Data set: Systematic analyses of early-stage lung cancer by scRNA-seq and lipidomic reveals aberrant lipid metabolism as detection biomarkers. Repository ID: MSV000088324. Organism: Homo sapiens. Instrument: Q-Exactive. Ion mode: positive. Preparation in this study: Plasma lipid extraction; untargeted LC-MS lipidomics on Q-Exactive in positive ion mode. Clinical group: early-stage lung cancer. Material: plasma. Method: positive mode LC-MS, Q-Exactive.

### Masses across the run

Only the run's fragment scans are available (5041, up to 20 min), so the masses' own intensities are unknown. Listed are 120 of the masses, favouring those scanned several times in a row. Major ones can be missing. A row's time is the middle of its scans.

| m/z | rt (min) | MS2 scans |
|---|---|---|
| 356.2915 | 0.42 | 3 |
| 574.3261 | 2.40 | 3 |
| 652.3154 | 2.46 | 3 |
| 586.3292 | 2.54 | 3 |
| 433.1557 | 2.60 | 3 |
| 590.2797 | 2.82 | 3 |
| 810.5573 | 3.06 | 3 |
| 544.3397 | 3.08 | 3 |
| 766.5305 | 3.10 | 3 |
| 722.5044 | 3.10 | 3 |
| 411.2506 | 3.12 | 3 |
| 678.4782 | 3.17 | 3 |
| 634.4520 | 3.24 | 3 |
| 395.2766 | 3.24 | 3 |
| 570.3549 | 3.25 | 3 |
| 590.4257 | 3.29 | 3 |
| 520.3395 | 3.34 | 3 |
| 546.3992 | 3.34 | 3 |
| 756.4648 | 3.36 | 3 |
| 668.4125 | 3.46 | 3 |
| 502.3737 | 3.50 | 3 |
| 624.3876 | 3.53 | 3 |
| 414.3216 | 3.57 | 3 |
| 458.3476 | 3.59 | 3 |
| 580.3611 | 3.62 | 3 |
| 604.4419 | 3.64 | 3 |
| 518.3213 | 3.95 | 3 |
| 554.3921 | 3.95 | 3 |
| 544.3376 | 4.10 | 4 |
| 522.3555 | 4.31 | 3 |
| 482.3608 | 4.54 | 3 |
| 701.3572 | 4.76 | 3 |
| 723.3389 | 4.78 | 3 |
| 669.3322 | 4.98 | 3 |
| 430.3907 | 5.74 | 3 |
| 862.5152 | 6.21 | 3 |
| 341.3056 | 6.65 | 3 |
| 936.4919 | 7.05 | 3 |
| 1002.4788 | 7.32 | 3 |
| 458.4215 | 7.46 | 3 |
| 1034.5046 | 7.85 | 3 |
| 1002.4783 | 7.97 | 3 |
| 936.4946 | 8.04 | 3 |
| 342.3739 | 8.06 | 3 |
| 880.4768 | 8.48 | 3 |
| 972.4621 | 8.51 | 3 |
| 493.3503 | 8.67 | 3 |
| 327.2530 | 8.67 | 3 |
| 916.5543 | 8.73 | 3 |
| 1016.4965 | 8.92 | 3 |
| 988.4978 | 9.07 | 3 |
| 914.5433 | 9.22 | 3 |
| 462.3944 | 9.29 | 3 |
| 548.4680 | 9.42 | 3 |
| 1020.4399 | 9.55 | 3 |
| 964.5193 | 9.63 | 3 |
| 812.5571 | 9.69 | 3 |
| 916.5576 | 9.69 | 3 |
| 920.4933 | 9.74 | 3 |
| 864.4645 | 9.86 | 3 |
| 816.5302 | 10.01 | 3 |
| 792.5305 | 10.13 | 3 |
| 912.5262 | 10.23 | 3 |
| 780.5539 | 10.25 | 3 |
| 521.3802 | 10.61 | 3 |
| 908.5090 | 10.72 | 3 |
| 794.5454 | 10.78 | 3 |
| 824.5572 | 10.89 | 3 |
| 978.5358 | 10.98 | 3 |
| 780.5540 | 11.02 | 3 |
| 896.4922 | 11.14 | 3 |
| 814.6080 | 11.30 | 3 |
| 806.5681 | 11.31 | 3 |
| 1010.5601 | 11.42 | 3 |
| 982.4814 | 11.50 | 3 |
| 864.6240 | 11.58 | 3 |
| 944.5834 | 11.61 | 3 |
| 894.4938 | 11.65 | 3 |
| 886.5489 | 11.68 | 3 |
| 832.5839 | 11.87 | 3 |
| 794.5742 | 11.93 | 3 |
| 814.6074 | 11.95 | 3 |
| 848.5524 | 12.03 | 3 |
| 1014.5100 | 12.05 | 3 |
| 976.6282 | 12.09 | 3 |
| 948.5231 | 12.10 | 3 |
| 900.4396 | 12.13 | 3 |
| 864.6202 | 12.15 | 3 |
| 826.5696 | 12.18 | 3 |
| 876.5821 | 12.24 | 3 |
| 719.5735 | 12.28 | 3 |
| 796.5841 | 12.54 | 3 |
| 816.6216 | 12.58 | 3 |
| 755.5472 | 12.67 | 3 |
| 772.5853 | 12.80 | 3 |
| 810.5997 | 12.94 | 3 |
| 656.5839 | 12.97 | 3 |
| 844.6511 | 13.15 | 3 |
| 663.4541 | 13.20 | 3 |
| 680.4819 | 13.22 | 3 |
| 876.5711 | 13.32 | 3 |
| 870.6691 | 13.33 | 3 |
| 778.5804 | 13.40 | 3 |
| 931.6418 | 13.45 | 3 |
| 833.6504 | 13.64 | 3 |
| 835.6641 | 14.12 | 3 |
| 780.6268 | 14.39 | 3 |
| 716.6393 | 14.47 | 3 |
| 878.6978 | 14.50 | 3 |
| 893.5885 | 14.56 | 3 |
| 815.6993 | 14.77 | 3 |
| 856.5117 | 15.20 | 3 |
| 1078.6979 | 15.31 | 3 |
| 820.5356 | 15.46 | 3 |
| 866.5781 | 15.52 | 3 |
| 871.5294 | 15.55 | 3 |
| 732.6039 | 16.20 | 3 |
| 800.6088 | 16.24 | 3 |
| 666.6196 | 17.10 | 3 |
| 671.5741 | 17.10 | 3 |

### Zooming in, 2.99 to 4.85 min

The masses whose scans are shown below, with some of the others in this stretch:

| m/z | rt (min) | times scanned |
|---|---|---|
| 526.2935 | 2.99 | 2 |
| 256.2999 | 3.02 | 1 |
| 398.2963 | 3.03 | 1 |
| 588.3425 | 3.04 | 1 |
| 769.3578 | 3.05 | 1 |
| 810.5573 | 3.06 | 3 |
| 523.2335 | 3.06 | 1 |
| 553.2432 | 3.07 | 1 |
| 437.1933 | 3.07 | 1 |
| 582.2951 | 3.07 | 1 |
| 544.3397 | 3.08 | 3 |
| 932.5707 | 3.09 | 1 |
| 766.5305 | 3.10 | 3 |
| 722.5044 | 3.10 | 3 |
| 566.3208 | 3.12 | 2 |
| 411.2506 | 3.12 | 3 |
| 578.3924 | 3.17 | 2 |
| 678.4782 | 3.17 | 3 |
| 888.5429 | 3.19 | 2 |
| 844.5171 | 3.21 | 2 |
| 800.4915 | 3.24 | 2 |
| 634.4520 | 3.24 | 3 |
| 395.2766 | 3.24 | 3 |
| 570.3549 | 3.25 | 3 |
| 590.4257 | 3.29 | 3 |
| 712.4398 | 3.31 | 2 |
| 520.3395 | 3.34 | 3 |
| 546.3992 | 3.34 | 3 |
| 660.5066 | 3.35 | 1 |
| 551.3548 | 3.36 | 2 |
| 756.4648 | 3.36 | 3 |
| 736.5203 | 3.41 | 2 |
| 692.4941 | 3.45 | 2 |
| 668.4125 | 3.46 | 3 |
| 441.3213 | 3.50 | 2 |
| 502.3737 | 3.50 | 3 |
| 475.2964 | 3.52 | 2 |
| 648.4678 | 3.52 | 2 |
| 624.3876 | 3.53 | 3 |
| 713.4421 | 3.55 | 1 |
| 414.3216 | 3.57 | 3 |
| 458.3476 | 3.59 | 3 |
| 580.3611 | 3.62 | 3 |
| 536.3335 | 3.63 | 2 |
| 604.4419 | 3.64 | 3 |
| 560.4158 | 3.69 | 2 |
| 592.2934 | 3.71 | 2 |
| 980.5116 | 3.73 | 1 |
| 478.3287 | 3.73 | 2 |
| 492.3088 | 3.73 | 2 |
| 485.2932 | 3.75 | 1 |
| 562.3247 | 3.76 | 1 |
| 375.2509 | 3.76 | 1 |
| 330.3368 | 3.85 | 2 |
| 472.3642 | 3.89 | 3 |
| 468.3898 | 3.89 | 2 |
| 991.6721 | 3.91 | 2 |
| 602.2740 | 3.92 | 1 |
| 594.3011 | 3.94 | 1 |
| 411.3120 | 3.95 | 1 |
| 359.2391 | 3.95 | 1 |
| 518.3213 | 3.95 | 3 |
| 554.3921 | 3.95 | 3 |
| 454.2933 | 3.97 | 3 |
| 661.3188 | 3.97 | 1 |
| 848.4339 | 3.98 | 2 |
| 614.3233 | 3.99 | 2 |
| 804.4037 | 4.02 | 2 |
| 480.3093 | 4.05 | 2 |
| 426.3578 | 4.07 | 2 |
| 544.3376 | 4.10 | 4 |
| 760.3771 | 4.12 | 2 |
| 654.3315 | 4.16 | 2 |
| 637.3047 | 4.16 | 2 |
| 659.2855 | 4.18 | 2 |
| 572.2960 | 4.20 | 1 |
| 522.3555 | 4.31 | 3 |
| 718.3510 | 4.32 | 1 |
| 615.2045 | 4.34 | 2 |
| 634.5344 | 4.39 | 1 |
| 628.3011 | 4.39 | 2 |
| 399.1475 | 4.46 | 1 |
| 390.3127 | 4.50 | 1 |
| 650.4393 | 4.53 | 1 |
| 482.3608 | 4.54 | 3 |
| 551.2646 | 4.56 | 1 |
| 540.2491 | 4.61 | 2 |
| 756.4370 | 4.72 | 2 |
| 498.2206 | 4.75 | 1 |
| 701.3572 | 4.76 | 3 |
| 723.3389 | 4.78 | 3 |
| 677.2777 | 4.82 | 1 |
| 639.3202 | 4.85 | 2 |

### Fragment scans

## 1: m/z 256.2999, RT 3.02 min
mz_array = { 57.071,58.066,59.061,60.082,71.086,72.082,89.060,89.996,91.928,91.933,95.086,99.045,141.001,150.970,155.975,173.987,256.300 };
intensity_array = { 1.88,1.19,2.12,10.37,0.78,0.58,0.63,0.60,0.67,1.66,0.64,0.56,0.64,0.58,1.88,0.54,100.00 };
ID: Likely Trimethyltetradecylammonium, CCCCCCCCCCCCCC[N+](C)(C)C or a close isomer (C17H38N, [M]+). (p = 0.75). Likely class: Organonitrogen compounds.
Peak assignments: 256.300 C17H38N+ precursor; 72.082 C4H10N+; 71.086 C5H11+; 60.082 C3H10N+; 58.066 C3H8N+; 57.071 C4H9+

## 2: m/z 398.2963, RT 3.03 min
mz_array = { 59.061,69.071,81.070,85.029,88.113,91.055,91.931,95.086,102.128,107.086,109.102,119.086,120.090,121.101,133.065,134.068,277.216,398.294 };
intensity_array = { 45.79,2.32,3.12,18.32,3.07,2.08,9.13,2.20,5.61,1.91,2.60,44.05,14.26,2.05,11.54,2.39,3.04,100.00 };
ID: Low-mass fragments fit 119.086 C9H11+, 109.102 C8H13+, 102.128 C6H16N+, 88.113 C5H14N+, 85.029 C4H5O2+, 81.070 C6H9+, 69.071 C5H9+, 59.061 C2H7N2+.

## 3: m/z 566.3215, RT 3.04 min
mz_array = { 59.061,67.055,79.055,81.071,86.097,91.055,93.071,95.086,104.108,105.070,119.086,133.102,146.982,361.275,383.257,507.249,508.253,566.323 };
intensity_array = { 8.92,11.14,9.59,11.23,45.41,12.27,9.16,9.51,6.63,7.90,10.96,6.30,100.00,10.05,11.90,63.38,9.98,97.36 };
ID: Likely formula C28H50NO7P ([M+Na]+, ion C28H50NNaO7P+). (p = 0.98). Likely class: Glycerophospholipids.
Peak assignments: 566.323 C28H50NNaO7P+ precursor; 507.249 C25H41NaO7P+; 146.982 C2H5NaO4P+; 133.102 C10H13+; 119.086 C9H11+; 105.070 C8H9+; 104.108 C5H14NO+; 95.086 C7H11+; 93.071 C7H9+; 91.055 C7H7+; 86.097 C5H12N+; 81.071 C6H9+; 79.055 C6H7+; 67.055 C5H7+

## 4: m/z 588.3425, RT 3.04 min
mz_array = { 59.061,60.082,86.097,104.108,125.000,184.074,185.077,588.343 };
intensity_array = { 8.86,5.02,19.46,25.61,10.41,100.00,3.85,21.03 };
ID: Low-mass fragments fit 104.108 C5H14NO+, 86.097 C5H12N+, 60.082 C3H10N+, 59.061 C2H7N2+. Commonly read as 104.108 (choline), though other structures fit.

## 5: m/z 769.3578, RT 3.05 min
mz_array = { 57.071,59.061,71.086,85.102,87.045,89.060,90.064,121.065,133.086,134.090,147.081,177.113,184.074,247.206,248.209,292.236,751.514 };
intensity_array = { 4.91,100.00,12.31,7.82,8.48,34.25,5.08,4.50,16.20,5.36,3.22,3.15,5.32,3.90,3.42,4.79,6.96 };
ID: Low-mass fragments fit 89.060 C4H9O2+, 87.045 C4H7O2+, 85.102 C6H13+, 71.086 C5H11+, 59.061 C2H7N2+. Commonly read as 89.060 (polyethylene glycol unit), though other structures fit.

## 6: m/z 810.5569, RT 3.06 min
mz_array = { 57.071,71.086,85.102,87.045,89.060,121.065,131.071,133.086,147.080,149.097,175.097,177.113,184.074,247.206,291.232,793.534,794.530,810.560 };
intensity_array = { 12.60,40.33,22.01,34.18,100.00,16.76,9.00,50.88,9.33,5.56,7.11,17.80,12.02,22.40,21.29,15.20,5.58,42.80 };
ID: [M+NH4]+ of C41H76O14; a weak lead is CCCCCCCCCc1ccc(OCCOCCOCCOCCOCCOCCOCCOCCOCCOCCOCCOCCOCCO)cc1 or something close to it. (p = 0.52).
Peak assignments: 810.560 C41H80NO14+ precursor; 794.530 C40H76NO14+; 793.534 C41H77O14+; 291.232 C19H31O2+; 247.206 C17H27O+; 177.113 C8H17O4+; 175.097 C8H15O4+; 149.097 C10H13O+; 147.080 C10H11O+; 133.086 C6H13O3+; 131.071 C6H11O3+; 121.065 C8H9O+; 89.060 C4H9O2+; 87.045 C4H7O2+; 85.102 C6H13+; 71.086 C5H11+; 57.071 C4H9+
Chance of each structure for C41H76O14 [M+NH4]+: CCCCCCCCCc1ccc(OCCOCCOCCOCCOCCOCCOCCOCCOCCOCCOCCOCCOCCO)cc1 (0.23); CCCCCCC(C)(C)c1ccc(OCCOCCOCCOCCOCCOCCOCCOCCOCCOCCOCCOCCOCCO)cc1 (0.05); CCC(C)CCC(CC)c1ccc(OCCOCCOCCOCCOCCOCCOCCOCCOCCOCCOCCOCCOCCO)cc1 (0.05); CCCCCC(C)(CC)c1ccc(OCCOCCOCCOCCOCCOCCOCCOCCOCCOCCOCCOCCOCCO)cc1 (0.03); something else (0.64)

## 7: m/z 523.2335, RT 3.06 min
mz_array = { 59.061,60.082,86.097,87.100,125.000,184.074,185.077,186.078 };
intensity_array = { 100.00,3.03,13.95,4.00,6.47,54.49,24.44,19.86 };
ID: Low-mass fragments fit 86.097 C5H12N+, 59.061 C2H7N2+.

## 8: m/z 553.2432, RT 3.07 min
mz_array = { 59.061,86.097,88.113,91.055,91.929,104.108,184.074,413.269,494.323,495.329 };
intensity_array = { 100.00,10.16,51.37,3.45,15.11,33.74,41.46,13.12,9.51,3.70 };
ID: Low-mass fragments fit 104.108 C5H14NO+, 88.113 C5H14N+, 86.097 C5H12N+, 59.061 C2H7N2+. Commonly read as 104.108 (choline), though other structures fit.

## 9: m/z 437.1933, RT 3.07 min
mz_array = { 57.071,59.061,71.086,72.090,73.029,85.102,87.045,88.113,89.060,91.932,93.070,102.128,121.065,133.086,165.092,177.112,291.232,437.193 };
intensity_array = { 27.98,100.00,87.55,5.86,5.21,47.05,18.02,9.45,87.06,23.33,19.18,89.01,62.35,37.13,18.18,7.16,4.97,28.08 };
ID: Ion formula probably C24H30NaO6+. This scan alone may not settle the call. (p = 0.66).
Peak assignments: 437.193 C24H30NaO6+ precursor; 165.092 C10H13O2+; 121.065 C8H9O+; 93.070 C7H9+; 87.045 C4H7O2+; 85.102 C6H13+; 73.029 C3H5O2+; 71.086 C5H11+; 57.071 C4H9+

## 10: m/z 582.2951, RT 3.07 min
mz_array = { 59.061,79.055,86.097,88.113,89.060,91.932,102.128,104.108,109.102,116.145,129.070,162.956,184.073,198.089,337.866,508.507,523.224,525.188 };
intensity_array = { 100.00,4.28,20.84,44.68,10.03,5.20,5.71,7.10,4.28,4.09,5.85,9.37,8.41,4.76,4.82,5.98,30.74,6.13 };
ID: Comes out with scan 3, and the two masses fit one molecule, C28H50NO7P, as [M+Na]+ there and [M+K]+ here. That would make the ion C28H50KNO7P+.
Peak assignments: 523.224 C25H41KO7P+; 162.956 C2H5KO4P+; 129.070 C10H9+; 116.145 C7H18N+; 109.102 C8H13+; 104.108 C5H14NO+; 102.128 C6H16N+; 88.113 C5H14N+; 86.097 C5H12N+; 79.055 C6H7+

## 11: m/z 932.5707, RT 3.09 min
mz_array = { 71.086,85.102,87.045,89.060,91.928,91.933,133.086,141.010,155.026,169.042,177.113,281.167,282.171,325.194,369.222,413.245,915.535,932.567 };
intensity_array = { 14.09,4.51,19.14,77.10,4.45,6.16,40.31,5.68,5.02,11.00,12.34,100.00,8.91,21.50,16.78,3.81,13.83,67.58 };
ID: Low-mass fragments fit 89.060 C4H9O2+, 87.045 C4H7O2+, 71.086 C5H11+. Commonly read as 89.060 (polyethylene glycol unit), though other structures fit.

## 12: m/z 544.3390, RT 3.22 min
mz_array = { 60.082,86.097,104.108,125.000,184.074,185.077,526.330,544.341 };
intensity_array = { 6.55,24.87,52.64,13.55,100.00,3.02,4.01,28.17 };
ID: Appears at about the same time as scan 3, and the two masses fit one molecule, C28H50NO7P, as [M+Na]+ there and [M+H]+ here. LPC 20:4, C28H50NO7P, [M+H]+; lysophosphatidylcholine by its class-specific fragments.
Peak assignments: 544.341 C28H51NO7P+ precursor; 526.330 C28H49NO6P+; 125.000 C2H6O4P+; 104.108 C5H14NO+; 86.097 C5H12N+; 60.082 C3H10N+

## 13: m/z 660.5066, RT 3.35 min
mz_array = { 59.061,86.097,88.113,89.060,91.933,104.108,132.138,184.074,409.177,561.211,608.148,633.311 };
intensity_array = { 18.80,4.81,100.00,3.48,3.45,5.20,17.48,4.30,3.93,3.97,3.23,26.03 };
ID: Low-mass fragments fit 132.138 C7H18NO+, 104.108 C5H14NO+, 88.113 C5H14N+, 59.061 C2H7N2+.

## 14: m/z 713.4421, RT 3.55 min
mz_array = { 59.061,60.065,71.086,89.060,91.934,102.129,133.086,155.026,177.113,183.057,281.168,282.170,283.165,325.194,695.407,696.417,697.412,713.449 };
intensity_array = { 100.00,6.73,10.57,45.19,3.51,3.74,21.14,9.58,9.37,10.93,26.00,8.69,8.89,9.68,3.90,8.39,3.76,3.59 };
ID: Ion formula probably C36H66NaO12+. This ion alone may not settle the call. Much of the strong signal is not assigned to this ion.

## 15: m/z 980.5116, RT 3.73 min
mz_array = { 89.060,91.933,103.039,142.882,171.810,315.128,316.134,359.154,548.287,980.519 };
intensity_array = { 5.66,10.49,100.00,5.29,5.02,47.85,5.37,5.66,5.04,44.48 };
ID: Low-mass fragments fit 103.039 C4H7O3+, 89.060 C4H9O2+.

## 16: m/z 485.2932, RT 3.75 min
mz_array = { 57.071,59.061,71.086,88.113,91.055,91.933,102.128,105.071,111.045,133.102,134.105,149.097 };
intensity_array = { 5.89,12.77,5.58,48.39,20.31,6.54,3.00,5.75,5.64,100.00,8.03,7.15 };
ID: [M+H]+ of C29H40O6, probably CCCc1ccc(C2OC(C(O)CO)C3OC(c4ccc(CCC)cc4)OC(CCC)C3O2)cc1. (p = 0.76). Likely class: Benzene and substituted derivatives.
Peak assignments: 149.097 C10H13O+; 133.102 C10H13+; 111.045 C6H7O2+; 105.071 C8H9+; 91.055 C7H7+ benzyl/tropylium; 71.086 C5H11+; 57.071 C4H9+
Chance of each structure for C29H40O6 [M+H]+: CCCc1ccc(C2OC(C(O)CO)C3OC(c4ccc(CCC)cc4)OC(CCC)C3O2)cc1 (0.76); something else (0.24)

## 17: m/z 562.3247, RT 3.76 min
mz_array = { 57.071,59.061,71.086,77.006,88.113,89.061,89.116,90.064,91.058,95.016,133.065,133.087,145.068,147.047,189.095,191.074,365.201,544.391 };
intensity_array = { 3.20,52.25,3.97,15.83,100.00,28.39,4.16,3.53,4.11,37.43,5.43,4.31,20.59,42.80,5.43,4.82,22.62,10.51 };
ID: Low-mass fragments fit 89.061 C4H9O2+, 88.113 C5H14N+, 59.061 C2H7N2+. Commonly read as 89.061 (polyethylene glycol unit), though other structures fit.

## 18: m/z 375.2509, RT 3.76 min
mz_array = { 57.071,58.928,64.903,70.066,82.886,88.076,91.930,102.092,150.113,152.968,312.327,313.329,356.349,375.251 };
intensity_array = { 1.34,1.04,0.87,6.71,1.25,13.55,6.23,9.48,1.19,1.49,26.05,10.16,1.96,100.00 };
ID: Low-mass fragments fit 88.076 C4H10NO+, 70.066 C4H8N+, 57.071 C4H9+. Commonly read as 70.066 (proline immonium), though other structures fit.

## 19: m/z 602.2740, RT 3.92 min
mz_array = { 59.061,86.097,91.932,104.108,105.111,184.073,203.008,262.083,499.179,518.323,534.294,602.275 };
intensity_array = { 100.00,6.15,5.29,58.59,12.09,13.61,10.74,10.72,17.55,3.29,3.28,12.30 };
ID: Low-mass fragments fit 104.108 C5H14NO+, 86.097 C5H12N+, 59.061 C2H7N2+. Commonly read as 104.108 (choline), though other structures fit.

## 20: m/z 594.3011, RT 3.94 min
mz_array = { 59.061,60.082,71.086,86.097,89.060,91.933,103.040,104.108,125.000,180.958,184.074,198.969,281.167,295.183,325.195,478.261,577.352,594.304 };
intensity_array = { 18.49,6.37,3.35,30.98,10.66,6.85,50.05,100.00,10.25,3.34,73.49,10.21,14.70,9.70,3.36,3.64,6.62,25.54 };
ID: Low-mass fragments fit 104.108 C5H14NO+, 103.040 C4H7O3+, 89.060 C4H9O2+, 86.097 C5H12N+, 60.082 C3H10N+, 59.061 C2H7N2+. Commonly read as 104.108 (choline), though other structures fit.

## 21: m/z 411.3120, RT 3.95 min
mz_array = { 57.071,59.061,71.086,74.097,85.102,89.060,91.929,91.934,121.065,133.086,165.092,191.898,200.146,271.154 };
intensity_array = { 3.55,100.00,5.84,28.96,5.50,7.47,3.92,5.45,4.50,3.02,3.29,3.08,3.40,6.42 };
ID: Ion formula probably C24H43O5+. This ion alone may not settle the call. Much of the strong signal is not assigned to this ion.

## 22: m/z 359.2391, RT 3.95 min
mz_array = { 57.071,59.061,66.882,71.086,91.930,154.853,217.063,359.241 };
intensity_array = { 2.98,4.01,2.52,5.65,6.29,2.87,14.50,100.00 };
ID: The ion is C17H36NaO6+. This ion alone may not settle the call.

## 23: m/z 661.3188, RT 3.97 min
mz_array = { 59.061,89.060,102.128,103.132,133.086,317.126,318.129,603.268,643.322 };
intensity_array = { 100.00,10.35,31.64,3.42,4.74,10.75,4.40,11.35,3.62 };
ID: Low-mass fragments fit 102.128 C6H16N+, 89.060 C4H9O2+, 59.061 C2H7N2+.

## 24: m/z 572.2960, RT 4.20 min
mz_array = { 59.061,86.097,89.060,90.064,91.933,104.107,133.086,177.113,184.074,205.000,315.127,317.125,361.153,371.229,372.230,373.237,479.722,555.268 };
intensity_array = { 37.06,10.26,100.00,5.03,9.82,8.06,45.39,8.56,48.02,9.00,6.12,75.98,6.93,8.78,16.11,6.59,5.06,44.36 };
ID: Low-mass fragments fit 104.107 C5H14NO+, 89.060 C4H9O2+, 86.097 C5H12N+, 59.061 C2H7N2+. Commonly read as 89.060 (polyethylene glycol unit), though other structures fit.

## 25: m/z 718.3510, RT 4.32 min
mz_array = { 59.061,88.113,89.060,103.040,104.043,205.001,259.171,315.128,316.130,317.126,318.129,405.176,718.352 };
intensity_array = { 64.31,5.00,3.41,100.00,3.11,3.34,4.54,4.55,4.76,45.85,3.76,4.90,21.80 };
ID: Low-mass fragments fit 103.040 C4H7O3+, 59.061 C2H7N2+.

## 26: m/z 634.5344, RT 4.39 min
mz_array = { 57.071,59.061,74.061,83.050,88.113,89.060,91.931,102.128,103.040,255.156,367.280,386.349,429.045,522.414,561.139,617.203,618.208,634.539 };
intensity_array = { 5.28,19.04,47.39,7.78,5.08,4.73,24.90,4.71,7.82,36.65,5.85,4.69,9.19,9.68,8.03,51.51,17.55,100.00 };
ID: Low-mass fragments fit 103.040 C4H7O3+, 102.128 C6H16N+, 89.060 C4H9O2+, 88.113 C5H14N+, 74.061 C3H8NO+, 59.061 C2H7N2+, 57.071 C4H9+.

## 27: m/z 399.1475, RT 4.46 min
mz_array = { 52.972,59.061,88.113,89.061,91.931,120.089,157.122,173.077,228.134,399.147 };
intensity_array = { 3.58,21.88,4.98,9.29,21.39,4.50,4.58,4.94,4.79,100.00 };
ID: Low-mass fragments fit 89.061 C4H9O2+, 88.113 C5H14N+, 59.061 C2H7N2+. Commonly read as 89.061 (polyethylene glycol unit), though other structures fit.

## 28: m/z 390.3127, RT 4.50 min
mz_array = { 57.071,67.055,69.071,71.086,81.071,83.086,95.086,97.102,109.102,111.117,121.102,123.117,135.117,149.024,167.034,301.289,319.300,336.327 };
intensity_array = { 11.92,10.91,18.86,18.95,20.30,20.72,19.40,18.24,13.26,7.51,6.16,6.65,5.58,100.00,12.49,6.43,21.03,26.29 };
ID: Low-mass fragments fit 135.117 C10H15+, 123.117 C9H15+, 121.102 C9H13+, 111.117 C8H15+, 109.102 C8H13+, 97.102 C7H13+, 95.086 C7H11+, 83.086 C6H11+, 81.071 C6H9+, 71.086 C5H11+, 69.071 C5H9+, 67.055 C5H7+, 57.071 C4H9+. Candidate ion formulas, none certain: C21H45NO3P+, score 0.45.

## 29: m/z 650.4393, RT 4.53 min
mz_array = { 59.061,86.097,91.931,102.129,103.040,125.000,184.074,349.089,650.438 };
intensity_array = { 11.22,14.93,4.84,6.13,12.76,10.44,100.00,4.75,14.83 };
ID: A weak lead: PC 25:1;O, C33H65NO9P, [M]+. (p = 0.67).
Peak assignments: 650.438 C33H65NO9P+ precursor; 125.000 C2H6O4P+; 103.040 C4H7O3+; 102.129 C6H16N+; 86.097 C5H12N+

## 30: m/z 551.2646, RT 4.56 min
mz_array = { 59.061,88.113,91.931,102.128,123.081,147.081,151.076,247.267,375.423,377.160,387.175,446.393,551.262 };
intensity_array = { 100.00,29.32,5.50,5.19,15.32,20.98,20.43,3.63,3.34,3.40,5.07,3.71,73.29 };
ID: Low-mass fragments fit 102.128 C6H16N+, 88.113 C5H14N+, 59.061 C2H7N2+.

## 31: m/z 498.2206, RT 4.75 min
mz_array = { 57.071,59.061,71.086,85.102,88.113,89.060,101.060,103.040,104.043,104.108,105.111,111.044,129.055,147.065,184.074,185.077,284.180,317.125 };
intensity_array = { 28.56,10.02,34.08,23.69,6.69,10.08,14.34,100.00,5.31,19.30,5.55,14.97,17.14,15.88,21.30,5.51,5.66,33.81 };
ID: Low-mass fragments fit 104.108 C5H14NO+, 103.040 C4H7O3+, 89.060 C4H9O2+, 88.113 C5H14N+, 85.102 C6H13+, 71.086 C5H11+, 59.061 C2H7N2+, 57.071 C4H9+. Commonly read as 104.108 (choline), though other structures fit.

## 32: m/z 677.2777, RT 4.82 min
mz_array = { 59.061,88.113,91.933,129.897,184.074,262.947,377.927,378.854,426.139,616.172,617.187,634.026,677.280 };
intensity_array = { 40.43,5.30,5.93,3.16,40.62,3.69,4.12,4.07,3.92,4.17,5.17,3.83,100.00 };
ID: Low-mass fragments fit 88.113 C5H14N+, 59.061 C2H7N2+.

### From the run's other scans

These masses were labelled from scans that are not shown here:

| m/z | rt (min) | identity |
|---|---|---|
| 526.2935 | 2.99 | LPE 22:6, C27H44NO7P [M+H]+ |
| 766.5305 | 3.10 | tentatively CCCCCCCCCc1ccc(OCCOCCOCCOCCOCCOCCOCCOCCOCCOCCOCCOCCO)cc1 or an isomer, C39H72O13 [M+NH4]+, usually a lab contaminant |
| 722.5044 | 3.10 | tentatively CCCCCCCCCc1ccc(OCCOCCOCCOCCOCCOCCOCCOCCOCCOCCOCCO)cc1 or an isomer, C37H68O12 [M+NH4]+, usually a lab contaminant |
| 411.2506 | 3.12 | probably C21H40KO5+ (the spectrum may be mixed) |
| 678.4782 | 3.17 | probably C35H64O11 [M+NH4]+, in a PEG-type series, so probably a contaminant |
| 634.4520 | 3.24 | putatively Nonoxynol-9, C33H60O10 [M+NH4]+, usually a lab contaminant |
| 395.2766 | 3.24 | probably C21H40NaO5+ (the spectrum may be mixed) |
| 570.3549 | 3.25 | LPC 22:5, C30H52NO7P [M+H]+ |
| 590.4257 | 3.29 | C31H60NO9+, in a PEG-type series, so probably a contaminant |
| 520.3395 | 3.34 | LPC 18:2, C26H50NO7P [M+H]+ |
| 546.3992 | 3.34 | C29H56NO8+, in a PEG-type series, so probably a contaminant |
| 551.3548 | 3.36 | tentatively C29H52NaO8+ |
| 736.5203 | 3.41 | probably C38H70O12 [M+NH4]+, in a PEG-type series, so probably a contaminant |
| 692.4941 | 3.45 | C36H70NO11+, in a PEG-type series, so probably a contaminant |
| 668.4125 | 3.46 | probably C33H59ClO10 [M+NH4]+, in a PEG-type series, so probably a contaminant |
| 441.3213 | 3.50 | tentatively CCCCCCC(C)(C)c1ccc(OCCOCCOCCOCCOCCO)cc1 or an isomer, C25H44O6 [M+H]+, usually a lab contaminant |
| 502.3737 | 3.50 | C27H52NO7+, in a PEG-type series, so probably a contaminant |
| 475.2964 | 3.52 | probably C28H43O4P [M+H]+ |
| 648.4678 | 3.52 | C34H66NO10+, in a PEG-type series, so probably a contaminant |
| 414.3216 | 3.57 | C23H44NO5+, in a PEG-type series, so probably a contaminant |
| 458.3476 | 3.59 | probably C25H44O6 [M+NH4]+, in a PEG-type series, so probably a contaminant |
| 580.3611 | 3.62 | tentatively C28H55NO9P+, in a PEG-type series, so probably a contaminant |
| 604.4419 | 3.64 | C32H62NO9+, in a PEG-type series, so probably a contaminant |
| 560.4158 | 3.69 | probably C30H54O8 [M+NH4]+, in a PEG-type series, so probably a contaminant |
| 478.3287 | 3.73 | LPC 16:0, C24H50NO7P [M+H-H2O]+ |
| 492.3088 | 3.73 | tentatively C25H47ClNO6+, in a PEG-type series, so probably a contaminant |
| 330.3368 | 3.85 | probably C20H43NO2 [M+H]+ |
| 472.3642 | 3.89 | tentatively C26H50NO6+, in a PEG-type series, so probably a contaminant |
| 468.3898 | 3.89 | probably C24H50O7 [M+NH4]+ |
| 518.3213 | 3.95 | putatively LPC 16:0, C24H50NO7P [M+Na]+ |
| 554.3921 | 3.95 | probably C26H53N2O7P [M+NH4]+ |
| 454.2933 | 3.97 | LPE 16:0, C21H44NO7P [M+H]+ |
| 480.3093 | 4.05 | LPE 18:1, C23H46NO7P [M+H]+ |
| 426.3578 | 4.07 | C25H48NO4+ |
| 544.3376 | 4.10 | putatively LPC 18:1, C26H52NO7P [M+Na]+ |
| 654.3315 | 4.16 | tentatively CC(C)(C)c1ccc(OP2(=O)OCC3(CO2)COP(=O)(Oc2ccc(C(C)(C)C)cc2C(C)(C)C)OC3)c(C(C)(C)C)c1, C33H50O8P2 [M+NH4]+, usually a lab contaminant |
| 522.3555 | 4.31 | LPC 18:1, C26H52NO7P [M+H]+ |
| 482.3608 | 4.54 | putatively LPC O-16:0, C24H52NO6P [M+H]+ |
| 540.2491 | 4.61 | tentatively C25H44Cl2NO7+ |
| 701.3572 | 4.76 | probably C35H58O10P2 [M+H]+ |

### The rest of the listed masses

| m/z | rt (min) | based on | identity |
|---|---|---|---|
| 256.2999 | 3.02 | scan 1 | likely Trimethyltetradecylammonium or an isomer, C17H38N [M]+, usually a lab contaminant |
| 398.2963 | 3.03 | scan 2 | no label |
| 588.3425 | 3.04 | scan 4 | no label |
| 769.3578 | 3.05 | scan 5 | no label |
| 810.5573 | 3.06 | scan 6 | tentatively CCCCCCCCCc1ccc(OCCOCCOCCOCCOCCOCCOCCOCCOCCOCCOCCOCCOCCO)cc1 or an isomer, C41H76O14 [M+NH4]+, usually a lab contaminant |
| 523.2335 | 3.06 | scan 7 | no label |
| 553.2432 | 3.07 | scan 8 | no label |
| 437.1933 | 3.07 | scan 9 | tentatively C24H30NaO6+ |
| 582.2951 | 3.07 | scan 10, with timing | probably [M+K]+ of the molecule that gives 544.3397 (LPC 20:4) |
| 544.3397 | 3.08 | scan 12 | LPC 20:4, C28H50NO7P [M+H]+ |
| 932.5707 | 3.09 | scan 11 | no label |
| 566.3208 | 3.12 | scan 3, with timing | probably [M+Na]+ of the molecule that gives 544.3397 (LPC 20:4) |
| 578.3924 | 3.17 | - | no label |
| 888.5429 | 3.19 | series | likely a PEG-type polymer or detergent, in a series 44.026 Da apart in neutral mass |
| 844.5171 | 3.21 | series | likely a PEG-type polymer or detergent, in a series 44.026 Da apart in neutral mass |
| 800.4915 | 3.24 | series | likely a PEG-type polymer or detergent, in a series 44.026 Da apart in neutral mass |
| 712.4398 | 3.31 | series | likely a PEG-type polymer or detergent, in a series 44.026 Da apart in neutral mass |
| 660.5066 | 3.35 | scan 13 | no label |
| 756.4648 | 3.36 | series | likely a PEG-type polymer or detergent, in a series 44.026 Da apart in neutral mass |
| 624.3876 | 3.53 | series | likely a PEG-type polymer or detergent, in a series 44.026 Da apart in neutral mass |
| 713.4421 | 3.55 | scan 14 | tentatively C36H66NaO12+ (the spectrum may be mixed) |
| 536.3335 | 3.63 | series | likely a PEG-type polymer or detergent, in a series 44.026 Da apart in neutral mass |
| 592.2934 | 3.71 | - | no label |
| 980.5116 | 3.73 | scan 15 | no label |
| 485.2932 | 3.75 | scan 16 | likely CCCc1ccc(C2OC(C(O)CO)C3OC(c4ccc(CCC)cc4)OC(CCC)C3O2)cc1, C29H40O6 [M+H]+ |
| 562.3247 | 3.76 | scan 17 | no label |
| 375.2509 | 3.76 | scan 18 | no label |
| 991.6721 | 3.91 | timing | probably [2M+H]+ of the molecule that gives 518.3213 (putatively LPC 16:0) |
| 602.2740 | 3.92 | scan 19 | no label |
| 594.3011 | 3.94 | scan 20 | no label |
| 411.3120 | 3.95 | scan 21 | tentatively C24H43O5+ (the spectrum may be mixed) |
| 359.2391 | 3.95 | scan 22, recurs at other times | probably C17H36NaO6+ (perhaps background, or a peak's tail) |
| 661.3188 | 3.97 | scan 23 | no label |
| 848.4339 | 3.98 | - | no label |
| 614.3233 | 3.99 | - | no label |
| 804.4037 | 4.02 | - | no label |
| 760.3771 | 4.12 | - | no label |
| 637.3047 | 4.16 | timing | probably [M+H]+ of the molecule that gives 654.3315 (C33H50O8P2), usually a lab contaminant |
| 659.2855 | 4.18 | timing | probably [M+Na]+ of the molecule that gives 654.3315 (C33H50O8P2), usually a lab contaminant |
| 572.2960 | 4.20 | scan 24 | no label |
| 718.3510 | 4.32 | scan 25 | no label |
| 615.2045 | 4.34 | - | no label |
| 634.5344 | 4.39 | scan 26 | no label |
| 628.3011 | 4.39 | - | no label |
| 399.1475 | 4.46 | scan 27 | no label |
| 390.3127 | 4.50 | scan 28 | no label |
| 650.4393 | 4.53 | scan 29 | tentatively PC 25:1;O, C33H65NO9P [M]+ |
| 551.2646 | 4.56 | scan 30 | no label |
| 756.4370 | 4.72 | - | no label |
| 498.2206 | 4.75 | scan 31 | no label |
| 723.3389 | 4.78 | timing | probably [M+Na]+ of the molecule that gives 701.3572 (C35H58O10P2) |
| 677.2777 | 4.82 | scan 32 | no label |
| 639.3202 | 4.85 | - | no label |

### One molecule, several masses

- At 3.08 min, 3 masses probably come from one molecule, LPC 20:4 (C28H50NO7P): 544.3397 [M+H]+, 566.3208 [M+Na]+ and 582.2951 [M+K]+.
- At 3.95 min, 2 masses probably come from one molecule, putatively LPC 16:0 (C24H50NO7P): 518.3213 [M+Na]+ and 991.6721 [2M+H]+.
- At 4.16 min, 3 masses probably come from one molecule, tentatively CC(C)(C)c1ccc(OP2(=O)OCC3(CO2)COP(=O)(Oc2ccc(C(C)(C)C)cc2C(C)(C)C)OC3)c(C(C)(C)C)c1 (C33H50O8P2), usually a lab contaminant: 654.3315 [M+NH4]+, 637.3047 [M+H]+ and 659.2855 [M+Na]+.
- At 4.76 min, 2 masses probably come from one molecule, C35H58O10P2: 701.3572 [M+H]+ and 723.3389 [M+Na]+.